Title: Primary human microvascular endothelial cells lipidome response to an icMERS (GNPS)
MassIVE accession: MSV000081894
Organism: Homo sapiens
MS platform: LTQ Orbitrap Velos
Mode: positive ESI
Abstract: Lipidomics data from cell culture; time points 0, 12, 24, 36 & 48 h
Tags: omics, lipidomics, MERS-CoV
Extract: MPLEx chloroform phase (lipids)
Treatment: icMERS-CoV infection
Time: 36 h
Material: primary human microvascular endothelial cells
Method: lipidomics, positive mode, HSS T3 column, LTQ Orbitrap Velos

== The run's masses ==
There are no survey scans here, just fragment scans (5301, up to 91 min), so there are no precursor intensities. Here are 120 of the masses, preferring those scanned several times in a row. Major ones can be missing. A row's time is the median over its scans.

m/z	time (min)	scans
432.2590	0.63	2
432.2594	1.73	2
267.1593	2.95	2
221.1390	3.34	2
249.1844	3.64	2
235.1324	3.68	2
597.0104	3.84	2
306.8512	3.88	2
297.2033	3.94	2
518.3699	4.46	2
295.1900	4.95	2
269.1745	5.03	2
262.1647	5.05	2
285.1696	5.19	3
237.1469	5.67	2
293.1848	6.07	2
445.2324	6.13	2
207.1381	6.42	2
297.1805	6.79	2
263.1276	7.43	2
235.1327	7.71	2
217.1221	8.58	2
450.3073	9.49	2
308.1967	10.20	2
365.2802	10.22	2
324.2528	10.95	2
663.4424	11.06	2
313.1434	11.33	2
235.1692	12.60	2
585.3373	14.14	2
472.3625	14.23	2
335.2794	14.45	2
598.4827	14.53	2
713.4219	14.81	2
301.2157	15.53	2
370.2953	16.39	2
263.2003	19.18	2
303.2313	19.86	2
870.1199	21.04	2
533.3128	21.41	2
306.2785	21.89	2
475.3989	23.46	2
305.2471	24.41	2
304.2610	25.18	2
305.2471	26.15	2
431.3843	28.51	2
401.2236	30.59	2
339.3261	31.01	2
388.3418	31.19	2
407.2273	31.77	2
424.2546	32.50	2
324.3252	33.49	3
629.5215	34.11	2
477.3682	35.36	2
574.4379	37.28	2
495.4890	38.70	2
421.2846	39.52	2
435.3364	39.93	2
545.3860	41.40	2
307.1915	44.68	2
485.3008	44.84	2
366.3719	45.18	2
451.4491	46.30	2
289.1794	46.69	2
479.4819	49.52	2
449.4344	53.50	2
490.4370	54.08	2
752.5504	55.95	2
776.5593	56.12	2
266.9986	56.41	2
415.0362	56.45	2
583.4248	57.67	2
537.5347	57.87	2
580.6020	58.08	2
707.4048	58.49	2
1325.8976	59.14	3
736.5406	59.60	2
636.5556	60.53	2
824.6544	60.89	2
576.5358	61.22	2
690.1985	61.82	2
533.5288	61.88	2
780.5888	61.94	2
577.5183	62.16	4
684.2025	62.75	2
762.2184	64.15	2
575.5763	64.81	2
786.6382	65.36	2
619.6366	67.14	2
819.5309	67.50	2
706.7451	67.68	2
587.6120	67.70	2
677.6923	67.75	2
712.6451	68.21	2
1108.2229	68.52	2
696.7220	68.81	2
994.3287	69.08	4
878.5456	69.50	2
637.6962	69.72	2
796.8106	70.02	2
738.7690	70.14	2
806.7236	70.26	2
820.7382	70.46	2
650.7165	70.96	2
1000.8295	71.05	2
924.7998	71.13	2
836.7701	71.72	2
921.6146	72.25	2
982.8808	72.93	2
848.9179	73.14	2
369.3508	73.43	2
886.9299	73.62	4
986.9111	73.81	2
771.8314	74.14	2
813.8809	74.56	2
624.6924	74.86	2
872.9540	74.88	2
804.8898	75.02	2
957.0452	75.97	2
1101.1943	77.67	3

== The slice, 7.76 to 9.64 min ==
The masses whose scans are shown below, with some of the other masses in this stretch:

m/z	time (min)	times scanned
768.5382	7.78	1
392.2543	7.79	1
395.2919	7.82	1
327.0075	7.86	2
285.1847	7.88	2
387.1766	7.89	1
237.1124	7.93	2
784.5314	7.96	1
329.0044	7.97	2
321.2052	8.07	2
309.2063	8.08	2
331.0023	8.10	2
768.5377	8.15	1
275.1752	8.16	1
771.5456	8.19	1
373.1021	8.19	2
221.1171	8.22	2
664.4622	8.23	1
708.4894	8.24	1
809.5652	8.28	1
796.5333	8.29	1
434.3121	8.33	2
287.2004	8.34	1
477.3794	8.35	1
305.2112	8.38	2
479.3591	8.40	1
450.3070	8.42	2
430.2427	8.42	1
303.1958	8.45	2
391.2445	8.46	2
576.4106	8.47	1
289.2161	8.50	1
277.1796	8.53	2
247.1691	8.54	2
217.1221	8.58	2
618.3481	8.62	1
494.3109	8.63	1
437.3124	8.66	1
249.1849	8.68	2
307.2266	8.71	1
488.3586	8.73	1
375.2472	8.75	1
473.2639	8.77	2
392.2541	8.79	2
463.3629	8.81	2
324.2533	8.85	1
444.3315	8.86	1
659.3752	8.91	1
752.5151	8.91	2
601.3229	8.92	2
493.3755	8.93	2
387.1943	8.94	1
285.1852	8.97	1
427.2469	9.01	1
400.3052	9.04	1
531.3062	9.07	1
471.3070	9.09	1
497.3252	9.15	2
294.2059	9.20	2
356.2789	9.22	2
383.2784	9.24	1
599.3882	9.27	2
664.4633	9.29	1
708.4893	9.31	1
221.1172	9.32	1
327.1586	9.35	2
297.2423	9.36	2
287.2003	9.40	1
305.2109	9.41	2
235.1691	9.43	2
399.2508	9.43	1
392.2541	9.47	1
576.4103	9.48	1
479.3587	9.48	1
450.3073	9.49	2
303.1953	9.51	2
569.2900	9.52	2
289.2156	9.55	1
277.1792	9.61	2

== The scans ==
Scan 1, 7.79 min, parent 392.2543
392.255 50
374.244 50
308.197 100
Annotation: Likely formula C21H33N3O4 ([M+H]+, ion C21H34N3O4+).
Candidates for C21H33N3O4 [M+H]+, with the chance of each:
  CC(C)(C)C(=O)Nc1cc(NC(=O)C(C)(C)C)c(O)c(NC(=O)C(C)(C)C)c1 (in silico): 0.04
  CC(C)CC(=O)Nc1cc(NC(=O)CC(C)C)c(O)c(NC(=O)CC(C)C)c1 (in silico): 0.04
  CCCCC(=O)Nc1cc(NC(=O)CCCC)c(O)c(NC(=O)CCCC)c1 (in silico): 0.03
  other: 0.89
Assigned peaks:
  392.255 = C21H34N3O4+ precursor
  374.244 = C21H32N3O3+ loss of H2O
  308.197 = C16H26N3O3+ loss of C5H8O

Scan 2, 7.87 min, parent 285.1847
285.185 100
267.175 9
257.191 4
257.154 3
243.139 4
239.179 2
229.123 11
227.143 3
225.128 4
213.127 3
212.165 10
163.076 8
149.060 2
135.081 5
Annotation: Ion formula C19H25O2+; adduct and structure open.
Assigned peaks:
  285.185 = C19H25O2+ precursor
  267.175 = C19H23O+ loss of H2O
  257.191 = C18H25O+ loss of CO
  257.154 = C17H21O2+ loss of C2H4
  243.139 = C16H19O2+ loss of C3H6
  239.179 = C18H23+ loss of CH2O2
  229.123 = C15H17O2+ loss of C4H8
  227.143 = C16H19O+ loss of C3H6O
  225.128 = C16H17O+ loss of C3H8O
  213.127 = C15H17O+ loss of C4H8O
  163.076 = C10H11O2+
  149.060 = C9H9O2+
  135.081 = C9H11O+

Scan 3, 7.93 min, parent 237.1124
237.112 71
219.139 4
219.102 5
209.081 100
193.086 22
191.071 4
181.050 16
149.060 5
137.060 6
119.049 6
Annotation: Likely formula C13H16O4 ([M+H]+, ion C13H17O4+).
Assigned peaks:
  237.112 = C13H17O4+ precursor
  219.102 = C13H15O3+ loss of H2O
  209.081 = C11H13O4+ loss of C2H4
  193.086 = C11H13O3+ loss of C2H4O
  181.050 = C9H9O4+ loss of C4H8
  149.060 = C9H9O2+ loss of C4H8O2
  137.060 = C8H9O2+
  119.049 = C8H7O+

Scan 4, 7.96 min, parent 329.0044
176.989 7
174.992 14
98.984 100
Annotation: Likely formula C10H14N2O4S2 ([M+K]+, ion C10H14KN2O4S2+).
Assigned peaks:
  176.989 = C6H6KN2S+
  98.984 = C2H4KO2+

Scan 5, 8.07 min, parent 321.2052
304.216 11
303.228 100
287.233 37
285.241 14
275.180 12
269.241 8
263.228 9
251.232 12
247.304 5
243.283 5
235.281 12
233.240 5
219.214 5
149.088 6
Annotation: Ion formula C19H29O4+; adduct and structure open. A better scan would help confirm this. Much of the strong signal is not assigned to this ion.

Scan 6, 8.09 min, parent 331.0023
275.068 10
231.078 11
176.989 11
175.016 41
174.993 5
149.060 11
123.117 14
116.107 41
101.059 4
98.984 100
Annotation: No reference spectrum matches. No formula scored well. By mass alone: 123.117 C9H15+, 116.107 C6H14NO+.

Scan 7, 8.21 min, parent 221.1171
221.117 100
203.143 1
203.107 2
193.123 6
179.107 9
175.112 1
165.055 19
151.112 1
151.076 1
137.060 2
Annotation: Ion formula C13H17O3+; adduct and structure open.
Assigned peaks:
  221.117 = C13H17O3+ precursor
  203.107 = C13H15O2+ loss of H2O
  193.123 = C12H17O2+ loss of CO
  179.107 = C11H15O2+ loss of C2H2O
  175.112 = C12H15O+ loss of CH2O2
  165.055 = C9H9O3+ loss of C4H8
  137.060 = C8H9O2+ loss of C5H8O

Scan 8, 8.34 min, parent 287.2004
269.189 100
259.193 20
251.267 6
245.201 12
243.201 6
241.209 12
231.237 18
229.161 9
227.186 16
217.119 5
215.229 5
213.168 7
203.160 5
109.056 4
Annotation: Likely formula C19H26O2 ([M+H]+, ion C19H27O2+).

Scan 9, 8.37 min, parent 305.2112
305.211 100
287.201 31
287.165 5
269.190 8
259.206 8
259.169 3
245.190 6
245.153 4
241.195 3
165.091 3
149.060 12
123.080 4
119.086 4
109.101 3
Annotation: Ion formula C19H29O3+; adduct and structure open.
Assigned peaks:
  305.211 = C19H29O3+ precursor
  287.201 = C19H27O2+ loss of H2O
  269.190 = C19H25O+ loss of 2 H2O
  259.206 = C18H27O+ loss of CH2O2
  259.169 = C17H23O2+ loss of C2H6O
  245.190 = C17H25O+ loss of C2H4O2
  245.153 = C16H21O2+ loss of C3H8O
  241.195 = C18H25+ loss of CH2O2 + H2O
  165.091 = C10H13O2+
  149.060 = C9H9O2+
  123.080 = C8H11O+
  119.086 = C9H11+
  109.101 = C8H13+

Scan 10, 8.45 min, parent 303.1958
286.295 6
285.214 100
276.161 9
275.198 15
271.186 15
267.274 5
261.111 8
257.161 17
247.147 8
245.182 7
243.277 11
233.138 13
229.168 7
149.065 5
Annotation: Ion formula C19H27O3+; adduct and structure open. A better scan would help confirm this. Much of the strong signal is not assigned to this ion.

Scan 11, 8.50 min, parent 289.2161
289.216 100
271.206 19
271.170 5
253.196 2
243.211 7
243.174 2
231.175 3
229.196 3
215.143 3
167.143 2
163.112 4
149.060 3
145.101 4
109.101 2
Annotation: Ion formula C19H29O2+; adduct and structure open.
Assigned peaks:
  289.216 = C19H29O2+ precursor
  271.206 = C19H27O+ loss of H2O
  253.196 = C19H25+ loss of 2 H2O
  243.211 = C18H27+ loss of CH2O2
  243.174 = C17H23O+ loss of C2H6O
  231.175 = C16H23O+ loss of C3H6O
  229.196 = C17H25+ loss of C2H4O2
  215.143 = C15H19O+ loss of C4H10O
  167.143 = C11H19O+
  163.112 = C11H15O+
  149.060 = C9H9O2+
  145.101 = C11H13+
  109.101 = C8H13+

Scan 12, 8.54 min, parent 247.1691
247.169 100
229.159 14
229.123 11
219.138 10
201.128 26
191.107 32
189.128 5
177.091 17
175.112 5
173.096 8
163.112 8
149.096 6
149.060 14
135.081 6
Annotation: Ion formula C16H23O2+; adduct and structure open.
Assigned peaks:
  247.169 = C16H23O2+ precursor
  229.159 = C16H21O+ loss of H2O
  219.138 = C14H19O2+ loss of C2H4
  201.128 = C14H17O+ loss of C2H6O
  191.107 = C12H15O2+ loss of C4H8
  189.128 = C13H17O+ loss of C3H6O
  177.091 = C11H13O2+ loss of C5H10
  175.112 = C12H15O+ loss of C4H8O
  173.096 = C12H13O+ loss of C4H10O
  163.112 = C11H15O+ loss of C5H8O
  149.096 = C10H13O+ loss of C6H10O
  149.060 = C9H9O2+ loss of C7H14
  135.081 = C9H11O+

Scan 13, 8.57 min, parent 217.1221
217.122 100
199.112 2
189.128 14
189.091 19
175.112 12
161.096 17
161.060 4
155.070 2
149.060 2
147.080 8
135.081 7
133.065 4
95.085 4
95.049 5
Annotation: Ion formula C14H17O2+; adduct and structure open.
Assigned peaks:
  217.122 = C14H17O2+ precursor
  199.112 = C14H15O+ loss of H2O
  189.128 = C13H17O+ loss of CO
  189.091 = C12H13O2+ loss of C2H4
  175.112 = C12H15O+ loss of C2H2O
  161.096 = C11H13O+ loss of C3H4O
  161.060 = C10H9O2+ loss of C4H8
  149.060 = C9H9O2+ loss of C5H8
  147.080 = C10H11O+ loss of C4H6O
  135.081 = C9H11O+ loss of C5H6O
  133.065 = C9H9O+ loss of C5H8O
  95.085 = C7H11+
  95.049 = C6H7O+

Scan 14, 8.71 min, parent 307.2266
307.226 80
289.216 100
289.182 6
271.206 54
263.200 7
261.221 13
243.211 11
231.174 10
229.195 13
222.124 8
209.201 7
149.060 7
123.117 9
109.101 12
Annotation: Ion formula C19H31O3+; adduct and structure open.
Candidates for C19H30O3 [M+H]+, with the chance of each:
  Oxandrolone, CC12COC(=O)CC1CCC1C2CCC2(C)C1CCC2(C)O: 0.07
  CC1=CCCC(C)(O)C2OC(C1)C1C(=O)CCC(C(C)C)C12: 0.03
  other: 0.90
Assigned peaks:
  307.226 = C19H31O3+ precursor
  289.216 = C19H29O2+ loss of H2O
  271.206 = C19H27O+ loss of 2 H2O
  263.200 = C17H27O2+ loss of C2H4O
  261.221 = C18H29O+ loss of CH2O2
  243.211 = C18H27+ loss of CH2O2 + H2O
  231.174 = C16H23O+ loss of C3H8O2
  229.195 = C17H25+ loss of C2H6O3
  149.060 = C9H9O2+
  123.117 = C9H15+
  109.101 = C8H13+

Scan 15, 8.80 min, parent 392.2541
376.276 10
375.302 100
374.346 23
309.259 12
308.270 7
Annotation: Ion formula C21H34N3O4+; adduct and structure open. A better scan would help confirm this. Much of the strong signal is not assigned to this ion.

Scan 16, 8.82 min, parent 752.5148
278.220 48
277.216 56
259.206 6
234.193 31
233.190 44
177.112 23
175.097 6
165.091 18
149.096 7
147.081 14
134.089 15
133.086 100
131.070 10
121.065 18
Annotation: Tentatively CCCCCCCCc1ccc(OCCOCCOCCOCCOCCOCCOCCOCCOCCOCCOCCOCCO)cc1 or a related isomer (C38H70O13, [M+NH4]+).
Candidates for C38H70O13 [M+NH4]+, with the chance of each:
  CCCCCCCCc1ccc(OCCOCCOCCOCCOCCOCCOCCOCCOCCOCCOCCOCCO)cc1: 0.17
  CC(C)(C)CC(C)(C)c1ccc(OCCOCCOCCOCCOCCOCCOCCOCCOCCOCCOCCOCCO)cc1: 0.17
  other: 0.66
Assigned peaks:
  277.216 = C18H29O2+
  259.206 = C18H27O+
  233.190 = C16H25O+
  177.112 = C8H17O4+
  175.097 = C8H15O4+
  165.091 = C10H13O2+
  149.096 = C10H13O+
  147.081 = C10H11O+
  133.086 = C6H13O3+
  131.070 = C6H11O3+
  121.065 = C8H9O+

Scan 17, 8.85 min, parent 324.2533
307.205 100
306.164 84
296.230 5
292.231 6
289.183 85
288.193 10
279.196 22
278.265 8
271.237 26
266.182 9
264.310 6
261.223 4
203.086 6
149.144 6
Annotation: Best ion formula, uncertain: C19H34NO3+. Much of the strong signal is not assigned to this ion.

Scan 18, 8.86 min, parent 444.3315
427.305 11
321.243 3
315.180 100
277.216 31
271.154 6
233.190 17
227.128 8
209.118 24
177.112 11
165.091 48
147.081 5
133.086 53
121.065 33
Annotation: Likely CC(C)(C)CC(C)(C)c1ccc(OCCOCCOCCOCCOCCO)cc1 (C24H42O6, [M+NH4]+).
Candidates for C24H42O6 [M+NH4]+, with the chance of each:
  CC(C)(C)CC(C)(C)c1ccc(OCCOCCOCCOCCOCCO)cc1: 0.71
  CCCCCC(C)(C)c1ccc(OCCOCCOCCOCCOCCO)cc1: 0.04
  other: 0.25
Assigned peaks:
  427.305 = C24H43O6+ loss of NH3
  315.180 = C16H27O6+ (piece *c1ccc(OCCOCCOCCOCCOCCO)cc1)
  271.154 = C14H23O5+
  233.190 = C16H25O+ (piece *CCOc1ccc(C(C)(C)CC(C)(C)C)cc1)
  227.128 = C12H19O4+
  209.118 = C12H17O3+
  165.091 = C10H13O2+
  147.081 = C10H11O+
  121.065 = C8H9O+

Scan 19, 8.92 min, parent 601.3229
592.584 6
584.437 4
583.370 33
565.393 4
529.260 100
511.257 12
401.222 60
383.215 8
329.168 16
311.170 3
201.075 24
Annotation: Ion formula C30H49O12+; adduct and structure open. A better scan would help confirm this.

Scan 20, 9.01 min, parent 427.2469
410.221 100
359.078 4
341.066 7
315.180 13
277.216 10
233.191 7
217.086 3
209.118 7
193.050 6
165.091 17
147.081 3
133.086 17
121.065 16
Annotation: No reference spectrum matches. No formula scored well. Precursor loses NH3 to 410.221. By mass alone: 133.086 C6H13O3+, 121.065 C8H9O+.

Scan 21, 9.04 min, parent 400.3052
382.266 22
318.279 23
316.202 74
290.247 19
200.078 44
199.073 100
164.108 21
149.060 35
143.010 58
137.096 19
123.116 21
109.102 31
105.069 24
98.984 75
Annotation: Ion formula C22H42NO5+; adduct and structure open.

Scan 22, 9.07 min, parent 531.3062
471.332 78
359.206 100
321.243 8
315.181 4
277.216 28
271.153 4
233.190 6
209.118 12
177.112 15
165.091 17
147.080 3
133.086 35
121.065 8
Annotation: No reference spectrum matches. Ranked ion formulas (unconfirmed): C27H48O8P+ 0.37. By mass alone: 133.086 C6H13O3+.

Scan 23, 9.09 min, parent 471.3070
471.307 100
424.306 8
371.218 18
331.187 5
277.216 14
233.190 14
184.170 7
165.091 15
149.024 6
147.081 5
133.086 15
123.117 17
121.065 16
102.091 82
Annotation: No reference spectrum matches. Ranked ion formulas (unconfirmed): C24H43N2O7+ 0.13. By mass alone: 133.086 C6H13O3+, 123.117 C9H15+, 121.065 C8H9O+, 102.091 C5H12NO+.

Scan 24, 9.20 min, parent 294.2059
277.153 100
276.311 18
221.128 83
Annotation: Best ion formula, uncertain: C17H28NO3+. Much of the strong signal is not assigned to this ion.

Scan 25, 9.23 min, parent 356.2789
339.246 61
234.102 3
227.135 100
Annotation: Ion formula C20H38NO4+; adduct and structure open. A better scan would help confirm this. Much of the strong signal is not assigned to this ion.

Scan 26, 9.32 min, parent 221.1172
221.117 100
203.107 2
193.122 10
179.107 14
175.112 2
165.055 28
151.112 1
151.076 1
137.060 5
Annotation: Ion formula C13H17O3+; adduct and structure open.
Assigned peaks:
  221.117 = C13H17O3+ precursor
  203.107 = C13H15O2+ loss of H2O
  193.122 = C12H17O2+ loss of CO
  179.107 = C11H15O2+ loss of C2H2O
  175.112 = C12H15O+ loss of CH2O2
  165.055 = C9H9O3+ loss of C4H8
  151.112 = C10H15O+ loss of C3H2O2
  137.060 = C8H9O2+ loss of C5H8O

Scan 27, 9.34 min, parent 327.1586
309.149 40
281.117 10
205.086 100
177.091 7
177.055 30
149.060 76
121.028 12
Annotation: Ion formula C20H23O4+; adduct and structure open.
Assigned peaks:
  309.149 = C20H21O3+ loss of H2O
  281.117 = C18H17O3+ loss of C2H6O
  205.086 = C12H13O3+
  177.091 = C11H13O2+
  177.055 = C10H9O3+
  149.060 = C9H9O2+
  121.028 = C7H5O2+

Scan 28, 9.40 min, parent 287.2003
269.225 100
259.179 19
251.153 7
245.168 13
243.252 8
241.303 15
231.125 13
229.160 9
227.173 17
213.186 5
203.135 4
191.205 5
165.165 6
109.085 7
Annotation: Ion formula C19H27O2+; adduct and structure open. A better scan would help confirm this. Much of the strong signal is not assigned to this ion.

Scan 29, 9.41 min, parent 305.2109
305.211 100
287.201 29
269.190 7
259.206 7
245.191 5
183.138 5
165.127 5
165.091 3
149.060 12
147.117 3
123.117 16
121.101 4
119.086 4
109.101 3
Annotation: Ion formula C19H29O3+; adduct and structure open.
Assigned peaks:
  305.211 = C19H29O3+ precursor
  287.201 = C19H27O2+ loss of H2O
  269.190 = C19H25O+ loss of 2 H2O
  259.206 = C18H27O+ loss of CH2O2
  245.191 = C17H25O+ loss of C2H4O2
  183.138 = C11H19O2+
  165.127 = C11H17O+
  165.091 = C10H13O2+
  149.060 = C9H9O2+
  147.117 = C11H15+
  123.117 = C9H15+
  121.101 = C9H13+
  119.086 = C9H11+
  109.101 = C8H13+

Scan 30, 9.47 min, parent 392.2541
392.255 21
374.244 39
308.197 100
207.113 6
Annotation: Ion formula C21H34N3O4+; adduct and structure open.
Assigned peaks:
  392.255 = C21H34N3O4+ precursor
  374.244 = C21H32N3O3+ loss of H2O
  308.197 = C16H26N3O3+ loss of C5H8O
  207.113 = C11H15N2O2+

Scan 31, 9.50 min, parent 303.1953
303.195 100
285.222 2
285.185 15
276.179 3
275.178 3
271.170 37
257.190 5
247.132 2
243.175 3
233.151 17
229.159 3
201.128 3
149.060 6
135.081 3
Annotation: Likely formula C19H26O3 ([M+H]+, ion C19H27O3+).
Assigned peaks:
  303.195 = C19H27O3+ precursor
  285.185 = C19H25O2+ loss of H2O
  271.170 = C18H23O2+ loss of CH4O
  257.190 = C18H25O+ loss of CH2O2
  247.132 = C15H19O3+ loss of C4H8
  243.175 = C17H23O+ loss of C2H4O2
  229.159 = C16H21O+ loss of C3H6O2
  201.128 = C14H17O+
  149.060 = C9H9O2+
  135.081 = C9H11O+

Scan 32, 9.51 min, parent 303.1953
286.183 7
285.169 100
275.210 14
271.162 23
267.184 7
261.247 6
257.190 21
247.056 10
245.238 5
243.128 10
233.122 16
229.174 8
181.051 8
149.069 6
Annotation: Best ion formula, uncertain: C19H27O3+. Much of the strong signal is not assigned to this ion.

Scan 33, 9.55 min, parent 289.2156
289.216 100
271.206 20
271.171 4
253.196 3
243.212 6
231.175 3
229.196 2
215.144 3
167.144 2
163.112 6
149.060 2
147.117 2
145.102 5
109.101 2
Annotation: Ion formula C19H29O2+; adduct and structure open.
Assigned peaks:
  289.216 = C19H29O2+ precursor
  271.206 = C19H27O+ loss of H2O
  253.196 = C19H25+ loss of 2 H2O
  243.212 = C18H27+ loss of CH2O2
  231.175 = C16H23O+ loss of C3H6O
  229.196 = C17H25+ loss of C2H4O2
  215.144 = C15H19O+ loss of C4H10O
  167.144 = C11H19O+
  163.112 = C11H15O+
  149.060 = C9H9O2+
  147.117 = C11H15+
  145.102 = C11H13+
  109.101 = C8H13+

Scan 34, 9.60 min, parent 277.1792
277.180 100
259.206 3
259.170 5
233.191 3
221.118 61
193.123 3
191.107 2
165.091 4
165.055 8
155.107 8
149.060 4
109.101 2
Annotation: Ion formula C17H25O3+; adduct and structure open.
Assigned peaks:
  277.180 = C17H25O3+ precursor
  259.170 = C17H23O2+ loss of H2O
  233.191 = C16H25O+ loss of CO2
  221.118 = C13H17O3+ loss of C4H8
  193.123 = C12H17O2+ loss of C5H8O
  165.091 = C10H13O2+
  165.055 = C9H9O3+
  155.107 = C9H15O2+
  149.060 = C9H9O2+

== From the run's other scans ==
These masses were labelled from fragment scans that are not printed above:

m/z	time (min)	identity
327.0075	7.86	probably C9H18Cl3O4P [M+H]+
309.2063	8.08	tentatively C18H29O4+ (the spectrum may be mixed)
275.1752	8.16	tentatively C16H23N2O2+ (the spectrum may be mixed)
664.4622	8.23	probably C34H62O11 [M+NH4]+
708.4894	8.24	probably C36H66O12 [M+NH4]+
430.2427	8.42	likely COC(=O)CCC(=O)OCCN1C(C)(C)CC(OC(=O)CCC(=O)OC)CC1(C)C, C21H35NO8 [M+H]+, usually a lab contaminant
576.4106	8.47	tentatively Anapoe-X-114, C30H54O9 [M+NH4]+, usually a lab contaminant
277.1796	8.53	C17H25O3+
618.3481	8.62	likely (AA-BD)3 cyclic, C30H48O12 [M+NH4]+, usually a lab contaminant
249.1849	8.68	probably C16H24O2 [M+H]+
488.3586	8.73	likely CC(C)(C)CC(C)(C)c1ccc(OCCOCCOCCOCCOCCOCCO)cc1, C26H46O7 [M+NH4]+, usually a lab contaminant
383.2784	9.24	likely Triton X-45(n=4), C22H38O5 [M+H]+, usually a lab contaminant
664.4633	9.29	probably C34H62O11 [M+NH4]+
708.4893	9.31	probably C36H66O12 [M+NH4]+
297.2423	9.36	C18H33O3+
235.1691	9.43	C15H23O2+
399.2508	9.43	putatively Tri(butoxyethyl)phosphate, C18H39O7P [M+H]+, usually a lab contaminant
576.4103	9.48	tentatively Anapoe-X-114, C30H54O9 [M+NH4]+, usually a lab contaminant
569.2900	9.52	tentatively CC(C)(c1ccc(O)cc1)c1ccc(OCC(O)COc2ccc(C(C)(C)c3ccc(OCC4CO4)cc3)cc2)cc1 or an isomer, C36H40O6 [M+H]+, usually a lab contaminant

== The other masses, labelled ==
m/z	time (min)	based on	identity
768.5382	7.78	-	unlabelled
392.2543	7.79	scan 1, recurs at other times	probably C21H33N3O4 [M+H]+ (perhaps background, or a peak's tail)
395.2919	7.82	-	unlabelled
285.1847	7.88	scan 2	C19H25O2+
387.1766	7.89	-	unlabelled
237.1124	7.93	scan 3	probably C13H16O4 [M+H]+
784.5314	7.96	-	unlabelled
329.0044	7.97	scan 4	probably C10H14N2O4S2 [M+K]+
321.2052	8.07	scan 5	probably C19H29O4+ (the spectrum may be mixed)
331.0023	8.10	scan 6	unlabelled
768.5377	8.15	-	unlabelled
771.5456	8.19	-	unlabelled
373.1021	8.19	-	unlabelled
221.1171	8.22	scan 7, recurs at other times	C13H17O3+ (perhaps background, or a peak's tail)
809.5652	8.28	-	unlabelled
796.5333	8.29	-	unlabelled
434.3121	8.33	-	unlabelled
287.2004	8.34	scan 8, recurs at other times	probably C19H26O2 [M+H]+ (perhaps background, or a peak's tail)
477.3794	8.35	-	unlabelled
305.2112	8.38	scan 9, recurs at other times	C19H29O3+ (perhaps background, or a peak's tail)
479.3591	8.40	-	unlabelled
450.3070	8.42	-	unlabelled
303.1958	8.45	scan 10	probably C19H27O3+ (the spectrum may be mixed)
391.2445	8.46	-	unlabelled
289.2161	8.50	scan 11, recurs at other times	C19H29O2+ (perhaps background, or a peak's tail)
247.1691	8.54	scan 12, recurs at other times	C16H23O2+ (perhaps background, or a peak's tail)
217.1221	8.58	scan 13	C14H17O2+
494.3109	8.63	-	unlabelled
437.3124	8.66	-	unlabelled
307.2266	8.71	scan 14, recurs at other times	C19H31O3+ (perhaps background, or a peak's tail)
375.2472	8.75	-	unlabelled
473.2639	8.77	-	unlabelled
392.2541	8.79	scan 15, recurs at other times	probably C21H34N3O4+ (the spectrum may be mixed) (perhaps background, or a peak's tail)
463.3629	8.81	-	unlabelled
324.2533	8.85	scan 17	tentatively C19H34NO3+ (the spectrum may be mixed)
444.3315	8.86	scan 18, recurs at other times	likely CC(C)(C)CC(C)(C)c1ccc(OCCOCCOCCOCCOCCO)cc1, C24H42O6 [M+NH4]+, usually a lab contaminant (perhaps background, or a peak's tail)
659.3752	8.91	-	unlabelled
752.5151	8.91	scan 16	tentatively CCCCCCCCc1ccc(OCCOCCOCCOCCOCCOCCOCCOCCOCCOCCOCCOCCO)cc1 or an isomer, C38H70O13 [M+NH4]+, usually a lab contaminant
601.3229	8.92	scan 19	probably C30H49O12+
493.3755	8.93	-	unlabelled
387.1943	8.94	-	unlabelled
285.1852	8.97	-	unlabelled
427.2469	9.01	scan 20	unlabelled
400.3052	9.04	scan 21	probably C22H42NO5+
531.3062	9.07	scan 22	unlabelled
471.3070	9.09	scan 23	unlabelled
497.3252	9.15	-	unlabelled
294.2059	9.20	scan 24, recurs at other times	tentatively C17H28NO3+ (the spectrum may be mixed) (perhaps background, or a peak's tail)
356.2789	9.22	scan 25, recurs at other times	probably C20H38NO4+ (the spectrum may be mixed) (perhaps background, or a peak's tail)
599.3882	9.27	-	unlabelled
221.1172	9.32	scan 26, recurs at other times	C13H17O3+ (perhaps background, or a peak's tail)
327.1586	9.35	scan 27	C20H23O4+
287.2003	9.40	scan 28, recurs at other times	probably C19H27O2+ (the spectrum may be mixed) (perhaps background, or a peak's tail)
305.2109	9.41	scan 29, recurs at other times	C19H29O3+ (perhaps background, or a peak's tail)
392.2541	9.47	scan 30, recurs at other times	C21H34N3O4+ (perhaps background, or a peak's tail)
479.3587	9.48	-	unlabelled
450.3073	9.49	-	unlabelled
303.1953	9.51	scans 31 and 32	probably C19H26O3 [M+H]+
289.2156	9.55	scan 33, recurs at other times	C19H29O2+ (perhaps background, or a peak's tail)
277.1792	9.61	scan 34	C17H25O3+